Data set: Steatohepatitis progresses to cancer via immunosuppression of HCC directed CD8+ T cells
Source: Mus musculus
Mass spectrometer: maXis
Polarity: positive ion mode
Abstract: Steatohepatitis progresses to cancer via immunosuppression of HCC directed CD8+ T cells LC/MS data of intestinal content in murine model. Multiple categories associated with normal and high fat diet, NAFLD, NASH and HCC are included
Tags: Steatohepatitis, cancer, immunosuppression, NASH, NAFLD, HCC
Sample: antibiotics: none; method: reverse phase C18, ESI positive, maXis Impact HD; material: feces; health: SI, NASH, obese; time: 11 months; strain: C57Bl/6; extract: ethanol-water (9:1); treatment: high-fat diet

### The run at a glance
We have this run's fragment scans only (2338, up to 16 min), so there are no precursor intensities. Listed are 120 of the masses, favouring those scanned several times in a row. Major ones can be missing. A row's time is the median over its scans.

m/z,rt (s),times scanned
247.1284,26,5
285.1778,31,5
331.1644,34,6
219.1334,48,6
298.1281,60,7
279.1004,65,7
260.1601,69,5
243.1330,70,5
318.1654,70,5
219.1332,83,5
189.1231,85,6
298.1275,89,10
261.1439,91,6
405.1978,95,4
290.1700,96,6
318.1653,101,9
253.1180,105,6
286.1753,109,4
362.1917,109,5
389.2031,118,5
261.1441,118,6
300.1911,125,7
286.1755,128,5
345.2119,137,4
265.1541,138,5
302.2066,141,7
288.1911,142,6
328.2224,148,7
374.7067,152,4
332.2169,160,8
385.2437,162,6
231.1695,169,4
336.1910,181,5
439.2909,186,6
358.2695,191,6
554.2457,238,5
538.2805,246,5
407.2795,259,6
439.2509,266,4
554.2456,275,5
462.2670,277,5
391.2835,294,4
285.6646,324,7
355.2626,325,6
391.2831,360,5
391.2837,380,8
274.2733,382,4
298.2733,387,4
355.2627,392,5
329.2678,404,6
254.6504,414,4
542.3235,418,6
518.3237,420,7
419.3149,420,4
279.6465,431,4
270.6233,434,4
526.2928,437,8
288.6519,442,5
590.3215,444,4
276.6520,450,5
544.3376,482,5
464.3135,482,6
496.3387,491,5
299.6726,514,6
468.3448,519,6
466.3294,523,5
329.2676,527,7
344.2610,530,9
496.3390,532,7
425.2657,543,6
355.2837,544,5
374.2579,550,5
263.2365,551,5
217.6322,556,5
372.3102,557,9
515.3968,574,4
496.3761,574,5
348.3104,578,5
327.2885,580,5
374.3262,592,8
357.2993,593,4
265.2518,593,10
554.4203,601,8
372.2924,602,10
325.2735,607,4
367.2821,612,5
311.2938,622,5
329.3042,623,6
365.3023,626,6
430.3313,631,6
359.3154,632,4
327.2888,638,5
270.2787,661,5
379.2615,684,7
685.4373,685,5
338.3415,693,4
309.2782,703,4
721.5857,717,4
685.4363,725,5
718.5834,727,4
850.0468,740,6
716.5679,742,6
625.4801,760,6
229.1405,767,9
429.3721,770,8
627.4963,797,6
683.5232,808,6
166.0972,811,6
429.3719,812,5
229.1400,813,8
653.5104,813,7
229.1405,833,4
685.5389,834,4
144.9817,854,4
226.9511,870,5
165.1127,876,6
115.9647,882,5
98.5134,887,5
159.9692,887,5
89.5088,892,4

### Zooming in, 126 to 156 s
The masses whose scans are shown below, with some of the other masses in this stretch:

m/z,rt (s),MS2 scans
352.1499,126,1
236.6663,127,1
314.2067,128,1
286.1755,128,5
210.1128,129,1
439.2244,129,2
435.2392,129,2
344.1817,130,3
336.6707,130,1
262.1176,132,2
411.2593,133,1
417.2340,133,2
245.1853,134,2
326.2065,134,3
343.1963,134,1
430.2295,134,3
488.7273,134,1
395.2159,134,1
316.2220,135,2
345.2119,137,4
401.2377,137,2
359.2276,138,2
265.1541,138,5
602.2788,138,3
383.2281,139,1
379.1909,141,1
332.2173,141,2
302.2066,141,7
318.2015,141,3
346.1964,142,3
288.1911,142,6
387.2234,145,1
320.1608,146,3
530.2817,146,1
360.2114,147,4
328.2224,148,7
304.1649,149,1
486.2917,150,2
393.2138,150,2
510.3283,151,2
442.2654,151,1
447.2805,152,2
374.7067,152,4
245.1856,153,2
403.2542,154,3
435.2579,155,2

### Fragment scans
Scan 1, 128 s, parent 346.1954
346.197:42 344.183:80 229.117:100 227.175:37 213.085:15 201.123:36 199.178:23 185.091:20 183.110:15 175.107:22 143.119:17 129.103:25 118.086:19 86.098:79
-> Ion C15H28N3O6+, likely [M+H]+ of C15H27N3O6; structure open.

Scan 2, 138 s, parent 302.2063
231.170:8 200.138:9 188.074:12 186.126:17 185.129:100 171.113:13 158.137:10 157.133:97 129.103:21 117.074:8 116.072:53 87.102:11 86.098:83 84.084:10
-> Ion C14H28N3O4+, likely [M+H]+ of C14H27N3O4; structure open. This scan alone may not settle the call.
Structure candidates for C14H27N3O4 [M+H]+, most likely first:
- Ala-Leu-Val, CC(C)CC(NC(=O)C(C)N)C(=O)NC(C(=O)O)C(C)C, p=16%
- Ala-Ile-Val, CCC(C)C(NC(=O)C(C)N)C(=O)NC(C(=O)O)C(C)C, p=8%
- Ala-Val-Leu, CC(C)CC(NC(=O)C(NC(=O)C(C)N)C(C)C)C(=O)O, p=3%
- other, p=73%
Fragment ions:
- 129.103 = C6H13N2O+
- 157.133 = C8H17N2O+
- 171.113 = C8H15N2O2+
- 185.129 = C9H17N2O2+
- 231.170 = C11H23N2O3+ (C3H5NO lost)

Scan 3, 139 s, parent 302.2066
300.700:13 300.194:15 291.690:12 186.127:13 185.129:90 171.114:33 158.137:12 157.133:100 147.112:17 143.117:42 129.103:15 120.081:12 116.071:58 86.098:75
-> Ion C14H28N3O4+, likely [M+H]+ of C14H27N3O4; structure open. This scan alone may not settle the call.
Structure candidates for C14H27N3O4 [M+H]+, most likely first:
- Ala-Leu-Val, CC(C)CC(NC(=O)C(C)N)C(=O)NC(C(=O)O)C(C)C, p=16%
- Ala-Ile-Val, CCC(C)C(NC(=O)C(C)N)C(=O)NC(C(=O)O)C(C)C, p=8%
- Ala-Val-Leu, CC(C)CC(NC(=O)C(NC(=O)C(C)N)C(C)C)C(=O)O, p=3%
- other, p=73%
Fragment ions:
- 116.071 = C5H10NO2+
- 120.081 = C8H10N+
- 129.103 = C6H13N2O+
- 143.117 = C7H15N2O+
- 147.112 = C6H15N2O2+
- 157.133 = C8H17N2O+
- 171.114 = C8H15N2O2+
- 185.129 = C9H17N2O2+
- 186.127 = C13H16N+

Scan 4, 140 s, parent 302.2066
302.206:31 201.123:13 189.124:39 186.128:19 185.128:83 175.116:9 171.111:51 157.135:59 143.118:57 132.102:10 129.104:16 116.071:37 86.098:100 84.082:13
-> Best ion formula, uncertain: C14H28N3O4+. This scan alone may not settle the call.

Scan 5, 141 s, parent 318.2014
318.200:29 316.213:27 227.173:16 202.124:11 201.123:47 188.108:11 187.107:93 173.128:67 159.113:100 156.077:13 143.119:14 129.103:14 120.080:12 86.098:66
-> Ion C14H28N3O5+, likely [M+H]+ of C14H27N3O5; structure open. Class: Carboxylic acids and derivatives.
Fragment ions:
- 120.080 = C8H10N+
- 129.103 = C6H13N2O+
- 156.077 = C6H10N3O2+
- 159.113 = C7H15N2O2+
- 173.128 = C8H17N2O2+
- 187.107 = C8H15N2O3+
- 201.123 = C9H17N2O3+
- 318.200 = C14H28N3O5+ precursor

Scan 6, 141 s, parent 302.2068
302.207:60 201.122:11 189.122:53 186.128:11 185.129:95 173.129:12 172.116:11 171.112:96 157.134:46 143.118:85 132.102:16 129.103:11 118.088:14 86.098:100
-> Ion C14H28N3O4+, likely [M+H]+ of C14H27N3O4; structure open. This scan alone may not settle the call.
Structure candidates for C14H27N3O4 [M+H]+, most likely first:
- Gly-Ile-Leu, CCC(C)C(NC(=O)CN)C(=O)NC(CC(C)C)C(=O)O, p=4%
- Ala-Val-Leu, CC(C)CC(NC(=O)C(NC(=O)C(C)N)C(C)C)C(=O)O, p=3%
- Ala-Ile-Val, CCC(C)C(NC(=O)C(C)N)C(=O)NC(C(=O)O)C(C)C, p=3%
- Ala-Leu-Val, CC(C)CC(NC(=O)C(C)N)C(=O)NC(C(=O)O)C(C)C, p=3%
- Gly-Ile-Ile, CCC(C)C(NC(=O)C(NC(=O)CN)C(C)CC)C(=O)O, p=3%
- other, p=84%
Fragment ions:
- 129.103 = C6H13N2O+
- 132.102 = C6H14NO2+
- 143.118 = C7H15N2O+
- 157.134 = C8H17N2O+
- 171.112 = C8H15N2O2+
- 173.129 = C8H17N2O2+
- 185.129 = C9H17N2O2+
- 186.128 = C13H16N+
- 302.207 = C14H28N3O4+ precursor

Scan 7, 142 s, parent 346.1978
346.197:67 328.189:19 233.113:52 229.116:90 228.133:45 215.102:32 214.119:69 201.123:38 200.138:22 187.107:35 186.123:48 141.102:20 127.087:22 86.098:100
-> Ion C15H28N3O6+, likely [M+H]+ of C15H27N3O6; structure open. This scan alone may not settle the call.
Structure candidates for C15H27N3O6 [M+H]+, most likely first:
- Leu-Asp-Val, CC(C)CC(N)C(=O)NC(CC(=O)O)C(=O)NC(C(=O)O)C(C)C, p=15%
- Ile-Asp-Val, CCC(C)C(N)C(=O)NC(CC(=O)O)C(=O)NC(C(=O)O)C(C)C, p=6%
- Asp-Ile-Val, CCC(C)C(NC(=O)C(N)CC(=O)O)C(=O)NC(C(=O)O)C(C)C, p=5%
- Asp-Leu-Val, CC(C)CC(NC(=O)C(N)CC(=O)O)C(=O)NC(C(=O)O)C(C)C, p=4%
- Val-Asp-Ile, CCC(C)C(NC(=O)C(CC(=O)O)NC(=O)C(N)C(C)C)C(=O)O, p=3%
- other, p=67%
Fragment ions:
- 127.087 = C6H11N2O+
- 141.102 = C7H13N2O+
- 186.123 = C8H16N3O2+
- 187.107 = C8H15N2O3+
- 201.123 = C9H17N2O3+
- 214.119 = C9H16N3O3+
- 215.102 = C9H15N2O4+
- 233.113 = C9H17N2O5+
- 346.197 = C15H28N3O6+ precursor

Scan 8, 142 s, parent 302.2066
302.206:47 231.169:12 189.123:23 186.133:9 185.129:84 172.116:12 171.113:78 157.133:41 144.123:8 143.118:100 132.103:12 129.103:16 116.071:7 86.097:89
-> Ion C14H28N3O4+, likely [M+H]+ of C14H27N3O4; structure open. This scan alone may not settle the call.
Structure candidates for C14H27N3O4 [M+H]+, most likely first:
- Gly-Ile-Leu, CCC(C)C(NC(=O)CN)C(=O)NC(CC(C)C)C(=O)O, p=4%
- Ala-Val-Leu, CC(C)CC(NC(=O)C(NC(=O)C(C)N)C(C)C)C(=O)O, p=3%
- Ala-Ile-Val, CCC(C)C(NC(=O)C(C)N)C(=O)NC(C(=O)O)C(C)C, p=3%
- Ala-Leu-Val, CC(C)CC(NC(=O)C(C)N)C(=O)NC(C(=O)O)C(C)C, p=3%
- Gly-Ile-Ile, CCC(C)C(NC(=O)C(NC(=O)CN)C(C)CC)C(=O)O, p=3%
- other, p=84%
Fragment ions:
- 86.097 = C5H12N+
- 116.071 = C5H10NO2+
- 132.103 = C6H14NO2+
- 143.118 = C7H15N2O+
- 157.133 = C8H17N2O+
- 171.113 = C8H15N2O2+
- 185.129 = C9H17N2O2+
- 189.123 = C8H17N2O3+
- 302.206 = C14H28N3O4+ precursor

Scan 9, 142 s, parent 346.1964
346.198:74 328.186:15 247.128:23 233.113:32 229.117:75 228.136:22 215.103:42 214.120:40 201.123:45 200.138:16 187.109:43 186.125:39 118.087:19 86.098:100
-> Ion C15H28N3O6+, likely [M+H]+ of C15H27N3O6; structure open.

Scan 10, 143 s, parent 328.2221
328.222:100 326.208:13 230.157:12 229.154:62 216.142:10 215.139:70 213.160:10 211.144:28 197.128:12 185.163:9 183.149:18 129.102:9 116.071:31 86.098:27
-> Tentatively Ile-Pro-Val, CCC(C)C(N)C(=O)N1CCCC1C(=O)NC(C(=O)O)C(C)C or a related isomer (C16H29N3O4, [M+H]+).
Structure candidates for C16H29N3O4 [M+H]+, most likely first:
- Ile-Pro-Val, CCC(C)C(N)C(=O)N1CCCC1C(=O)NC(C(=O)O)C(C)C, p=14%
- Leu-Pro-Val, CC(C)CC(N)C(=O)N1CCCC1C(=O)NC(C(=O)O)C(C)C, p=6%
- Leu-Val-Pro, CC(C)CC(N)C(=O)NC(C(=O)N1CCCC1C(=O)O)C(C)C, p=3%
- other, p=77%
Fragment ions:
- 116.071 = C5H10NO2+
- 129.102 = C6H13N2O+
- 183.149 = C10H19N2O+
- 197.128 = C10H17N2O2+
- 211.144 = C11H19N2O2+
- 213.160 = C11H21N2O2+
- 215.139 = C10H19N2O3+
- 229.154 = C11H21N2O3+ (C5H9NO lost)
- 328.222 = C16H30N3O4+ precursor

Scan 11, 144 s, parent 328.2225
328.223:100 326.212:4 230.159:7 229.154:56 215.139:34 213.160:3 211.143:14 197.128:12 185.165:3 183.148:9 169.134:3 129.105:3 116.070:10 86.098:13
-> Tentatively Ile-Pro-Val, CCC(C)C(N)C(=O)N1CCCC1C(=O)NC(C(=O)O)C(C)C or a related isomer (C16H29N3O4, [M+H]+).
Structure candidates for C16H29N3O4 [M+H]+, most likely first:
- Ile-Pro-Val, CCC(C)C(N)C(=O)N1CCCC1C(=O)NC(C(=O)O)C(C)C, p=14%
- Leu-Pro-Val, CC(C)CC(N)C(=O)N1CCCC1C(=O)NC(C(=O)O)C(C)C, p=6%
- Leu-Val-Pro, CC(C)CC(N)C(=O)NC(C(=O)N1CCCC1C(=O)O)C(C)C, p=3%
- other, p=77%
Fragment ions:
- 116.070 = C5H10NO2+
- 169.134 = C9H17N2O+
- 183.148 = C10H19N2O+
- 185.165 = C10H21N2O+
- 197.128 = C10H17N2O2+
- 211.143 = C11H19N2O2+
- 213.160 = C11H21N2O2+
- 215.139 = C10H19N2O3+
- 229.154 = C11H21N2O3+ (C5H9NO lost)
- 328.223 = C16H30N3O4+ precursor

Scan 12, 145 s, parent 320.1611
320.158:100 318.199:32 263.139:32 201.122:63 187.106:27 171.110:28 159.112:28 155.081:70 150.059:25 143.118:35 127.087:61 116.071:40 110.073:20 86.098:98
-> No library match. No formula scored well. Low-mass fragments fit 143.118 C7H15N2O+, 127.087 C6H11N2O+, 116.071 C5H10NO2+.

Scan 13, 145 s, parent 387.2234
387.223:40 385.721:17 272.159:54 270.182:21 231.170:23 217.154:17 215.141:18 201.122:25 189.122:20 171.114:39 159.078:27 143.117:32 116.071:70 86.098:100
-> Best ion formula, uncertain: C17H31N4O6+. Another ion of the same compound would help confirm this.

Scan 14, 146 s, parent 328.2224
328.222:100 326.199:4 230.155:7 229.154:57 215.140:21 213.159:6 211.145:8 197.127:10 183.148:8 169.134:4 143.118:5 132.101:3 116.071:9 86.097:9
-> Ion C16H30N3O4+, likely [M+H]+ of C16H29N3O4; structure open.
Structure candidates for C16H29N3O4 [M+H]+, most likely first:
- CCC(C)C(NC(=O)C1CCCN1C(=O)C(N)C(C)C)C(=O)O, p=24%
- Diprotin B, CC(C)CC(NC(=O)C1CCCN1C(=O)C(N)C(C)C)C(=O)O, p=17%
- Ile-Pro-Val, CCC(C)C(N)C(=O)N1CCCC1C(=O)NC(C(=O)O)C(C)C, p=7%
- other, p=52%
Fragment ions:
- 86.097 = C5H12N+
- 116.071 = C5H10NO2+
- 132.101 = C6H14NO2+
- 143.118 = C7H15N2O+
- 169.134 = C9H17N2O+
- 211.145 = C11H19N2O2+
- 229.154 = C11H21N2O3+ (C5H9NO lost)
- 328.222 = C16H30N3O4+ precursor

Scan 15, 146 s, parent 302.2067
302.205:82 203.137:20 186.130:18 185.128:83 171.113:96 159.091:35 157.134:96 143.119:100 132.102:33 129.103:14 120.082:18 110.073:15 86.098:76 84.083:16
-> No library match. No formula scored well. Low-mass fragments fit 171.113 C8H15N2O2+, 132.102 C6H14NO2+, 129.103 C6H13N2O+.

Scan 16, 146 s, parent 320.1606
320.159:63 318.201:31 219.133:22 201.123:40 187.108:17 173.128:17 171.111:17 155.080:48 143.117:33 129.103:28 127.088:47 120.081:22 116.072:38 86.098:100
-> The ion is C16H22N3O4+. This scan alone may not settle the call.

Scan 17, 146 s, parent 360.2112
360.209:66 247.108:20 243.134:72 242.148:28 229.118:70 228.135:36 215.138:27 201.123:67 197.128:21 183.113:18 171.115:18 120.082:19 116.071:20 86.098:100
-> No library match. No formula scored well. Low-mass fragments fit 116.071 C5H10NO2+.

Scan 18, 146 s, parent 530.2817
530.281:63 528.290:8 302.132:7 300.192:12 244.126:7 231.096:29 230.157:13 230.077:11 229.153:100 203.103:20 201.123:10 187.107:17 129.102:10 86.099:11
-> Ion C23H40N5O9+, likely [M+H]+ of C23H39N5O9; structure open. Class: Polypeptides.
Fragment ions:
- 129.102 = C6H13N2O+
- 201.123 = C9H17N2O3+
- 203.103 = C8H15N2O4+
- 230.077 = C8H12N3O5+
- 231.096 = C7H13N5O4+•
- 244.126 = C5H18N5O6+
- 300.192 = C14H26N3O4+
- 530.281 = C23H40N5O9+ precursor

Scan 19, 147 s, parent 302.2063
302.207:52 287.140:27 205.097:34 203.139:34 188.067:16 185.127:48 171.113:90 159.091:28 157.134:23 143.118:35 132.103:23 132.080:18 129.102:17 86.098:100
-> Ion C14H28N3O4+, likely [M+H]+ of C14H27N3O4; structure open. This scan alone may not settle the call.
Structure candidates for C14H27N3O4 [M+H]+, most likely first:
- Ala-Leu-Val, CC(C)CC(NC(=O)C(C)N)C(=O)NC(C(=O)O)C(C)C, p=15%
- Ala-Ile-Val, CCC(C)C(NC(=O)C(C)N)C(=O)NC(C(=O)O)C(C)C, p=8%
- Ala-Val-Leu, CC(C)CC(NC(=O)C(NC(=O)C(C)N)C(C)C)C(=O)O, p=3%
- other, p=74%
Fragment ions:
- 129.102 = C6H13N2O+
- 132.080 = C9H10N+
- 132.103 = C6H14NO2+
- 143.118 = C7H15N2O+
- 157.134 = C8H17N2O+
- 159.091 = C10H11N2+
- 171.113 = C8H15N2O2+
- 188.067 = C6H10N3O4+
- 203.139 = C9H19N2O3+ (C5H9NO lost)
- 302.207 = C14H28N3O4+ precursor

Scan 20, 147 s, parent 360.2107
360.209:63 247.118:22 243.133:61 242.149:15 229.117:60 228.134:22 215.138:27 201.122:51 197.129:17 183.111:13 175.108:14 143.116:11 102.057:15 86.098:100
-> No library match. No formula scored well.

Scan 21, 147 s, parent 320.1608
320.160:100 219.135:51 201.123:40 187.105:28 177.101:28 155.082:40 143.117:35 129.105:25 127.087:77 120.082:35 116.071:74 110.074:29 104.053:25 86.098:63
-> Best ion formula, uncertain: C16H22N3O4+. This scan alone may not settle the call.

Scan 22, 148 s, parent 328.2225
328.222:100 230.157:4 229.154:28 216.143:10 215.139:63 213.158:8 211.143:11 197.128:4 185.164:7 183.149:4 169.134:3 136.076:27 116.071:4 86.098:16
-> Ion C16H30N3O4+, likely [M+H]+ of C16H29N3O4; structure open.
Structure candidates for C16H29N3O4 [M+H]+, most likely first:
- CCC(C)C(NC(=O)C1CCCN1C(=O)C(N)C(C)C)C(=O)O, p=24%
- Diprotin B, CC(C)CC(NC(=O)C1CCCN1C(=O)C(N)C(C)C)C(=O)O, p=17%
- Ile-Pro-Val, CCC(C)C(N)C(=O)N1CCCC1C(=O)NC(C(=O)O)C(C)C, p=7%
- other, p=52%
Fragment ions:
- 116.071 = C5H10NO2+
- 136.076 = C8H10NO+
- 169.134 = C9H17N2O+
- 183.149 = C10H19N2O+
- 197.128 = C10H17N2O2+
- 211.143 = C11H19N2O2+
- 215.139 = C10H19N2O3+
- 229.154 = C11H21N2O3+ (C5H9NO lost)
- 328.222 = C16H30N3O4+ precursor

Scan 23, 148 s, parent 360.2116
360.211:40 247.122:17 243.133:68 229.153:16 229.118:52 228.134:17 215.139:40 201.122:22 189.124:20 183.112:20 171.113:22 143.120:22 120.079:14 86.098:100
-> Ion C16H30N3O6+, likely [M+H]+ of C16H29N3O6; structure open.
Fragment ions:
- 171.113 = C8H15N2O2+
- 183.112 = C9H15N2O2+
- 189.124 = C8H17N2O3+
- 215.139 = C10H19N2O3+
- 228.134 = C10H18N3O3+
- 229.118 = C10H17N2O4+
- 243.133 = C11H19N2O4+
- 360.211 = C16H30N3O6+ precursor

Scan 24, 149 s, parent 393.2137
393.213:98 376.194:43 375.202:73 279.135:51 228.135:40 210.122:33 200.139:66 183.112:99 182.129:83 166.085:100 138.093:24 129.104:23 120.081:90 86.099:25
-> Ion C19H29N4O5+, likely [M+H]+ of C19H28N4O5; structure open. This scan alone may not settle the call.
Structure candidates for C19H28N4O5 [M+H]+, most likely first:
- Gln-Val-Phe, CC(C)C(NC(=O)C(N)CCC(N)=O)C(=O)NC(Cc1ccccc1)C(=O)O, p=9%
- Asn-Ile-Phe, CCC(C)C(NC(=O)C(N)CC(N)=O)C(=O)NC(Cc1ccccc1)C(=O)O, p=7%
- Leu-Asn-Phe, CC(C)CC(N)C(=O)NC(CC(N)=O)C(=O)NC(Cc1ccccc1)C(=O)O, p=5%
- Ile-Asn-Phe, CCC(C)C(N)C(=O)NC(CC(N)=O)C(=O)NC(Cc1ccccc1)C(=O)O, p=4%
- other, p=75%
Fragment ions:
- 120.081 = C8H10N+
- 166.085 = C7H10N4O+•
- 182.129 = C9H16N3O+
- 200.139 = C9H18N3O2+
- 228.135 = C10H18N3O3+
- 279.135 = C14H19N2O4+
- 375.202 = C19H27N4O4+ (H2O lost)
- 393.213 = C19H29N4O5+ precursor

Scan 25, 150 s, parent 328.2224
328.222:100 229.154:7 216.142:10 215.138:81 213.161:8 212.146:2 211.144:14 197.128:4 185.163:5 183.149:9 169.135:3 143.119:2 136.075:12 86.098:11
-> Tentatively Ile-Pro-Val, CCC(C)C(N)C(=O)N1CCCC1C(=O)NC(C(=O)O)C(C)C or a related isomer (C16H29N3O4, [M+H]+).
Structure candidates for C16H29N3O4 [M+H]+, most likely first:
- Ile-Pro-Val, CCC(C)C(N)C(=O)N1CCCC1C(=O)NC(C(=O)O)C(C)C, p=14%
- Leu-Pro-Val, CC(C)CC(N)C(=O)N1CCCC1C(=O)NC(C(=O)O)C(C)C, p=6%
- Leu-Val-Pro, CC(C)CC(N)C(=O)NC(C(=O)N1CCCC1C(=O)O)C(C)C, p=3%
- other, p=77%
Fragment ions:
- 136.075 = C8H10NO+
- 183.149 = C10H19N2O+
- 211.144 = C11H19N2O2+
- 213.161 = C11H21N2O2+
- 215.138 = C10H19N2O3+
- 229.154 = C11H21N2O3+ (C5H9NO lost)
- 328.222 = C16H30N3O4+ precursor

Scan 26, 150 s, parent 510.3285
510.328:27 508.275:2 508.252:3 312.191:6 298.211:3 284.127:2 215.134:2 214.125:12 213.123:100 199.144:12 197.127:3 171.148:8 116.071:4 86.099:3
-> Likely CC(C)C(N)C(=O)NC(C(=O)NC(C(=O)N1CCCC1C(=O)N1CCCC1C(=O)O)C(C)C)C(C)C or a close isomer (C25H43N5O6, [M+H]+). Class: Polypeptides.
Fragment ions:
- 171.148 = C9H19N2O+
- 199.144 = C10H19N2O2+
- 213.123 = C8H15N5O2+•
- 312.191 = C15H26N3O4+
- 510.328 = C25H44N5O6+ precursor

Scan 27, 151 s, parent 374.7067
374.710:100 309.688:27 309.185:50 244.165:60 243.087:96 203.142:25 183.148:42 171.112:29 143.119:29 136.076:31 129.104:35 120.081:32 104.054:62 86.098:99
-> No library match. No formula scored well. Low-mass fragments fit 143.119 C7H15N2O+, 136.076 C8H10NO+, 120.081 C8H10N+. Commonly read as 136.076 (tyrosine immonium), 120.081 (phenylalanine immonium), though other structures fit.

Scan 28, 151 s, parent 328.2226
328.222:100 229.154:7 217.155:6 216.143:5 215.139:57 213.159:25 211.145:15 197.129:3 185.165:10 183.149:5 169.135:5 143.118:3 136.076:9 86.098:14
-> Tentatively Ile-Pro-Val, CCC(C)C(N)C(=O)N1CCCC1C(=O)NC(C(=O)O)C(C)C or a related isomer (C16H29N3O4, [M+H]+).
Structure candidates for C16H29N3O4 [M+H]+, most likely first:
- Ile-Pro-Val, CCC(C)C(N)C(=O)N1CCCC1C(=O)NC(C(=O)O)C(C)C, p=14%
- Leu-Pro-Val, CC(C)CC(N)C(=O)N1CCCC1C(=O)NC(C(=O)O)C(C)C, p=6%
- Leu-Val-Pro, CC(C)CC(N)C(=O)NC(C(=O)N1CCCC1C(=O)O)C(C)C, p=3%
- other, p=77%
Fragment ions:
- 136.076 = C8H10NO+
- 143.118 = C7H15N2O+
- 183.149 = C10H19N2O+
- 185.165 = C10H21N2O+
- 197.129 = C10H17N2O2+
- 211.145 = C11H19N2O2+
- 215.139 = C10H19N2O3+
- 217.155 = C10H21N2O3+
- 328.222 = C16H30N3O4+ precursor

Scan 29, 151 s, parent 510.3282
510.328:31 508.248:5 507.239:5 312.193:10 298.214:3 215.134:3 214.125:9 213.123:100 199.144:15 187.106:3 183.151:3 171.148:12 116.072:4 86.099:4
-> Ion C25H44N5O6+, likely [M+H]+ of C25H43N5O6; structure open. Class: Polypeptides.
Structure candidates for C25H43N5O6 [M+H]+, most likely first:
- CC(C)C(N)C(=O)NC(C(=O)NC(C(=O)N1CCCC1C(=O)N1CCCC1C(=O)O)C(C)C)C(C)C, p=49%
- CC(C)C(N)C(=O)NC(C(=O)N1CCCC1C(=O)NC(C(=O)N1CCCC1C(=O)O)C(C)C)C(C)C, p=3%
- other, p=48%
Fragment ions:
- 171.148 = C9H19N2O+
- 199.144 = C10H19N2O2+
- 213.123 = C10H17N2O3+
- 312.193 = C15H26N3O4+
- 510.328 = C25H44N5O6+ precursor

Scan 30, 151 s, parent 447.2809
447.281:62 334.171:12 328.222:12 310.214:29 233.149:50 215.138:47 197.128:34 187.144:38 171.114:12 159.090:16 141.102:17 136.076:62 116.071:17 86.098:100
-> Ion C20H39N4O7+, likely [M+H]+ of C20H38N4O7; structure open.
Fragment ions:
- 116.071 = C5H10NO2+
- 136.076 = C8H10NO+
- 141.102 = C7H13N2O+
- 171.114 = C8H15N2O2+
- 187.144 = C9H19N2O2+
- 197.128 = C10H17N2O2+
- 233.149 = C10H21N2O4+
- 328.222 = C16H30N3O4+
- 447.281 = C20H39N4O7+ precursor

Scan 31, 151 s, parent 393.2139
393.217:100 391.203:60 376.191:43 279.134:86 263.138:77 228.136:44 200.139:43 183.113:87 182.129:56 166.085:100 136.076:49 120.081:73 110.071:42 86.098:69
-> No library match. No formula scored well. Low-mass fragments fit 136.076 C8H10NO+, 120.081 C8H10N+, 110.071 C5H8N3+. Commonly read as 136.076 (tyrosine immonium), 120.081 (phenylalanine immonium), 110.071 (histidine immonium), though other structures fit.

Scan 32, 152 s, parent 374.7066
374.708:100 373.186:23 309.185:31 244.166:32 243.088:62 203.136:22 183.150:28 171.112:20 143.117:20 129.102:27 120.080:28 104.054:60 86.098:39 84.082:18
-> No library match. No formula scored well. Low-mass fragments fit 120.080 C8H10N+. Commonly read as 120.080 (phenylalanine immonium), though other structures fit.

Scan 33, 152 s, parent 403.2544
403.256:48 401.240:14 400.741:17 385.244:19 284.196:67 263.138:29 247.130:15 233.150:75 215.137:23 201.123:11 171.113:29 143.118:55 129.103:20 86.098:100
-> Ion C18H35N4O6+, likely [M+H]+ of C18H34N4O6; structure open.
Fragment ions:
- 143.118 = C7H15N2O+
- 171.113 = C8H15N2O2+
- 201.123 = C9H17N2O3+
- 233.150 = C10H21N2O4+
- 247.130 = C10H19N2O5+
- 284.196 = C14H26N3O3+
- 385.244 = C18H33N4O5+ (H2O lost)
- 403.256 = C18H35N4O6+ precursor

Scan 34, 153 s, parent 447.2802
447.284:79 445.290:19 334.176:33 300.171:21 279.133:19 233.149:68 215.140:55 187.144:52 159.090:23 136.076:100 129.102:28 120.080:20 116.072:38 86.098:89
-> Ion C20H39N4O7+, likely [M+H]+ of C20H38N4O7; structure open.
Fragment ions:
- 129.102 = C6H13N2O+
- 136.076 = C8H10NO+
- 187.144 = C9H19N2O2+
- 215.140 = C10H19N2O3+
- 233.149 = C10H21N2O4+
- 300.171 = C17H22N3O2+
- 334.176 = C17H24N3O4+
- 447.284 = C20H39N4O7+ precursor

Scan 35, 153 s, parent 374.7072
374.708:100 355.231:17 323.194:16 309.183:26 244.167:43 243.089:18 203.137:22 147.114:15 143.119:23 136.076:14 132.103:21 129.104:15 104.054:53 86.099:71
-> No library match. No formula scored well. Low-mass fragments fit 136.076 C8H10NO+. Commonly read as 136.076 (tyrosine immonium), though other structures fit.

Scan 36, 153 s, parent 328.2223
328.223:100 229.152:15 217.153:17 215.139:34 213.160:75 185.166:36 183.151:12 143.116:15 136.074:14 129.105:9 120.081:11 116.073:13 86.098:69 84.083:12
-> The ion is C16H30N3O4+. This scan alone may not settle the call.

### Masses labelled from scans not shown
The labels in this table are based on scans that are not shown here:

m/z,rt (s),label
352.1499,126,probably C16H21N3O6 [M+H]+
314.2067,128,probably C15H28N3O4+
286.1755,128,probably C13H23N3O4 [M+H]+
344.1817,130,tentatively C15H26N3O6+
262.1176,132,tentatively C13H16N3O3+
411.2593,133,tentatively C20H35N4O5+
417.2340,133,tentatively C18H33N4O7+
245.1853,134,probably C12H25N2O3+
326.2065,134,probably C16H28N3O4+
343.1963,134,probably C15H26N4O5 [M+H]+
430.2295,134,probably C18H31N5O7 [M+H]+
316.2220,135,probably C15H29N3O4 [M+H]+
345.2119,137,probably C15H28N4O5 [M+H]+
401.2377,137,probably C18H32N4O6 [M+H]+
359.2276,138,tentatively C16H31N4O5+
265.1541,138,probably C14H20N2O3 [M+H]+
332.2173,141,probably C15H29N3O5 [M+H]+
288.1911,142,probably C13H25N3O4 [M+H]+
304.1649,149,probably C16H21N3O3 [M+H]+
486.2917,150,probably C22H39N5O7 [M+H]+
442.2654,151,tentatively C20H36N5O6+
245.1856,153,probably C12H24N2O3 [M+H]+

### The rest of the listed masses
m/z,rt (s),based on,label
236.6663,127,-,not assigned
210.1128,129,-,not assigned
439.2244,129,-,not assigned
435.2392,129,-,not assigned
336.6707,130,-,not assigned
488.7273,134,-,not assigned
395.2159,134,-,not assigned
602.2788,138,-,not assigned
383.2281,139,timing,probably [M+H-H2O]+ of the molecule that gives 401.2377 (C18H32N4O6)
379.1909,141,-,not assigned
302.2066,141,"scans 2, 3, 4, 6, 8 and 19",probably C14H27N3O4 [M+H]+
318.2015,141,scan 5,probably C14H27N3O5 [M+H]+
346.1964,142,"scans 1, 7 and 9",probably C15H27N3O6 [M+H]+
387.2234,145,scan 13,tentatively C17H31N4O6+
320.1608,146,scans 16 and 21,probably C16H22N3O4+
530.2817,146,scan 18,probably C23H39N5O9 [M+H]+
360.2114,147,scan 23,probably C16H29N3O6 [M+H]+
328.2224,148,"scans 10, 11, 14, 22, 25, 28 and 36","tentatively Ile-Pro-Val or an isomer, C16H29N3O4 [M+H]+"
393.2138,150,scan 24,probably C19H28N4O5 [M+H]+
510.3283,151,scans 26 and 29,"likely CC(C)C(N)C(=O)NC(C(=O)NC(C(=O)N1CCCC1C(=O)N1CCCC1C(=O)O)C(C)C)C(C)C or an isomer, C25H43N5O6 [M+H]+"
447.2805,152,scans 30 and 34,probably C20H38N4O7 [M+H]+
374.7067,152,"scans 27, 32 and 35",not assigned
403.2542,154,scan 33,probably C18H34N4O6 [M+H]+
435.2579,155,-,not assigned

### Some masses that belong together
- At 137 s, 2 masses probably come from one molecule, C18H32N4O6: 401.2377 [M+H]+ and 383.2281 [M+H-H2O]+.